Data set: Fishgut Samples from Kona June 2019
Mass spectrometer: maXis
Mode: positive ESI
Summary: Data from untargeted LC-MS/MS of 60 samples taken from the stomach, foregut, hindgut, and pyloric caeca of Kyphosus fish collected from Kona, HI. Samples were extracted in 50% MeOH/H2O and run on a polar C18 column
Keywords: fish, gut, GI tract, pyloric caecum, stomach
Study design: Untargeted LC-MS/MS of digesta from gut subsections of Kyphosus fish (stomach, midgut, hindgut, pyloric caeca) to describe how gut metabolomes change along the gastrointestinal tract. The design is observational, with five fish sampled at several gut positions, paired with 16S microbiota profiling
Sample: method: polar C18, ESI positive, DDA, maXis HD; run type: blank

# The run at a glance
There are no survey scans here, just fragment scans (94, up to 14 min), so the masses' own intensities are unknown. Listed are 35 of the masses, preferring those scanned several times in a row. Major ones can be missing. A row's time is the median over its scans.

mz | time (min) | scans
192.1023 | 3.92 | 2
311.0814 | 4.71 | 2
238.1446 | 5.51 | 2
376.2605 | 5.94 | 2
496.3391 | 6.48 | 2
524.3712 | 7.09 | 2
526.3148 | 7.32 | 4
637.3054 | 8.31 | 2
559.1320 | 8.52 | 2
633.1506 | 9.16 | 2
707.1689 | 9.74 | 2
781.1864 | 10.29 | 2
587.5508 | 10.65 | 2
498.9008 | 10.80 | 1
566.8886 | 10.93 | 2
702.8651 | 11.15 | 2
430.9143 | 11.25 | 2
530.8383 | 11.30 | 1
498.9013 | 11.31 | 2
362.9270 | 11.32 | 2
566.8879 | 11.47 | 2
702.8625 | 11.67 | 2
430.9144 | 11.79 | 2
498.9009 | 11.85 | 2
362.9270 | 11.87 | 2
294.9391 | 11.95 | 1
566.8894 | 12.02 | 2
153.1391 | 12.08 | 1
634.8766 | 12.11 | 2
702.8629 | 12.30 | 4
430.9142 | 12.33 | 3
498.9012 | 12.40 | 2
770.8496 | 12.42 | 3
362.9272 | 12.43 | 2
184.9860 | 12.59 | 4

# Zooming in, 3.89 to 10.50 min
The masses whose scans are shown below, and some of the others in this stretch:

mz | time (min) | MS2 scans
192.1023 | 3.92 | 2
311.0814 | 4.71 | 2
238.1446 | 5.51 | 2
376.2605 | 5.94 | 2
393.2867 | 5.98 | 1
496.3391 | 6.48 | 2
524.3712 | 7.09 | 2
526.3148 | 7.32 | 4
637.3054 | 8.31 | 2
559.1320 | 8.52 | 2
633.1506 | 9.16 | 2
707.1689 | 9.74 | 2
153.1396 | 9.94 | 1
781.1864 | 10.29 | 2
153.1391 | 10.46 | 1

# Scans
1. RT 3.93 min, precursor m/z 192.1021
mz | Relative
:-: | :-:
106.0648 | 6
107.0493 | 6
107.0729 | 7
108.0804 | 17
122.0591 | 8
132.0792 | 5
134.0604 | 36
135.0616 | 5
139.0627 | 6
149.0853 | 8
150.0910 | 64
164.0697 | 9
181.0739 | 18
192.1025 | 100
Composition C11H14NO2+; not identified further.
Peaks:
106.0648 = C7H8N+ loss of C4H6O2
107.0493 = C7H7O+ loss of C4H7NO
107.0729 = C7H9N+•
108.0804 = C7H10N+ loss of C4H4O2
134.0604 = C8H8NO+ loss of C3H6O
150.0910 = C9H12NO+ loss of C2H2O
192.1025 = C11H14NO2+ (precursor)

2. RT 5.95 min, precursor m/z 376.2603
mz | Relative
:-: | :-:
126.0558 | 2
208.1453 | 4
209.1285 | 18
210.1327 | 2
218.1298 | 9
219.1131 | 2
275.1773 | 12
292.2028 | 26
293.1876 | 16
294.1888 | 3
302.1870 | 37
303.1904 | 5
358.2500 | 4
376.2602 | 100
Composition C21H34N3O3+; not identified further. Likely class: Benzene and substituted derivatives.
Peaks:
126.0558 = C6H8NO2+
208.1453 = C11H18N3O+
209.1285 = C11H17N2O2+
218.1298 = C12H16N3O+
219.1131 = C12H15N2O2+
275.1773 = C16H23N2O2+
292.2028 = C16H26N3O2+ loss of C5H8O
293.1876 = C16H25N2O3+ loss of C5H9N
302.1870 = C17H24N3O2+ loss of C4H10O
358.2500 = C21H32N3O2+ loss of H2O
376.2602 = C21H34N3O3+ (precursor)

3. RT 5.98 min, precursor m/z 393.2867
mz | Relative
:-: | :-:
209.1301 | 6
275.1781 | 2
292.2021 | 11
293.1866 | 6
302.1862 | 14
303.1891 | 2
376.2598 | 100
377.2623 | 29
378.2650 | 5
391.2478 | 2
[M+NH4]+ of C21H33N3O3; best candidate, uncertain: CC(C)(C)C(=O)Nc1cc(NC(=O)C(C)(C)C)cc(NC(=O)C(C)(C)C)c1.
Candidates for C21H33N3O3 [M+NH4]+, with the chance of each:
CC(C)(C)C(=O)Nc1cc(NC(=O)C(C)(C)C)cc(NC(=O)C(C)(C)C)c1, p=67%
N-[3,5-bis(2-methylbutanoylamino)phenyl]-2-methylbutanamide, CCC(C)C(=O)Nc1cc(NC(=O)C(C)CC)cc(NC(=O)C(C)CC)c1, p=5%
none of these, p=28%
Peaks:
292.2021 = C16H26N3O2+
293.1866 = C16H25N2O3+
376.2598 = C21H34N3O3+ loss of NH3

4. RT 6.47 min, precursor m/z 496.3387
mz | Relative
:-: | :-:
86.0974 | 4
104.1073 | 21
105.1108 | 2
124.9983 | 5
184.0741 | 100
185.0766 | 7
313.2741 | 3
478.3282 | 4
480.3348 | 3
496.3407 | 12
[M+H]+ of LPC 16:0, C24H50NO7P (rule-based lipid annotation).
Peaks:
86.0974 = C5H12N+
104.1073 = C5H14NO+
184.0741 = C5H15NO4P+
496.3407 = C24H51NO7P+ (precursor)

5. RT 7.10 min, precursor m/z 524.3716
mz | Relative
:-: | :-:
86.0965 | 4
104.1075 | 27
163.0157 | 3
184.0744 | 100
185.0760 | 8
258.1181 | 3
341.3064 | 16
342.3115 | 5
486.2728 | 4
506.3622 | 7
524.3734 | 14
Level 3: LPC 18:0 | C26H54NO7P | [M+H]+.
Peaks:
104.1075 = C5H14NO+
184.0744 = C5H15NO4P+
341.3064 = C21H41O3+
506.3622 = C26H53NO6P+ loss of H2O
524.3734 = C26H55NO7P+ (precursor)

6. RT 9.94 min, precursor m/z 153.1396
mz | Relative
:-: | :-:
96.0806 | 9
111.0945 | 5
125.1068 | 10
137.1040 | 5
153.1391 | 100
Composition C9H17N2+; not identified further.
Peaks:
96.0806 = C6H10N+ loss of C3H7N
125.1068 = C7H13N2+ loss of C2H4
153.1391 = C9H17N2+ (precursor)

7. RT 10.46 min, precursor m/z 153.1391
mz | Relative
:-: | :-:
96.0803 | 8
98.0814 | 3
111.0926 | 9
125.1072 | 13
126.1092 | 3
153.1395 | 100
Composition C9H17N2+; not identified further.
Peaks:
96.0803 = C6H10N+ loss of C3H7N
111.0926 = C6H11N2+ loss of C3H6
125.1072 = C7H13N2+ loss of C2H4
153.1395 = C9H17N2+ (precursor)

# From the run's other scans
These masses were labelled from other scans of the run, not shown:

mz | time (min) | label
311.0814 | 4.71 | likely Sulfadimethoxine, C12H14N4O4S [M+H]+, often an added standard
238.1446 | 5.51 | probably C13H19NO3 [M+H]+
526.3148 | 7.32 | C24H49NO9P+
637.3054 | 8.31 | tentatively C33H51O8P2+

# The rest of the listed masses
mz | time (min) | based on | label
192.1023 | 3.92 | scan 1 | C11H14NO2+
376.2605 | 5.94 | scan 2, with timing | probably [M+H]+ of the molecule that gives 393.2867 (C21H33N3O3), usually a lab contaminant
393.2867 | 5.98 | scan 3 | tentatively CC(C)(C)C(=O)Nc1cc(NC(=O)C(C)(C)C)cc(NC(=O)C(C)(C)C)c1, C21H33N3O3 [M+NH4]+, usually a lab contaminant
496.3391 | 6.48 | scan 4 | LPC 16:0, C24H50NO7P [M+H]+
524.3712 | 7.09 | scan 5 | LPC 18:0, C26H54NO7P [M+H]+
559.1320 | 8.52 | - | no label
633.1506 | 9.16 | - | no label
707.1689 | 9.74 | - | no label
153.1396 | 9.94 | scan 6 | C9H17N2+
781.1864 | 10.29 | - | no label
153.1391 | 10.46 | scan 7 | C9H17N2+

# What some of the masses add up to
- At 5.98 min, 2 masses probably come from one molecule, tentatively CC(C)(C)C(=O)Nc1cc(NC(=O)C(C)(C)C)cc(NC(=O)C(C)(C)C)c1 (C21H33N3O3), usually a lab contaminant: 393.2867 [M+NH4]+ and 376.2605 [M+H]+.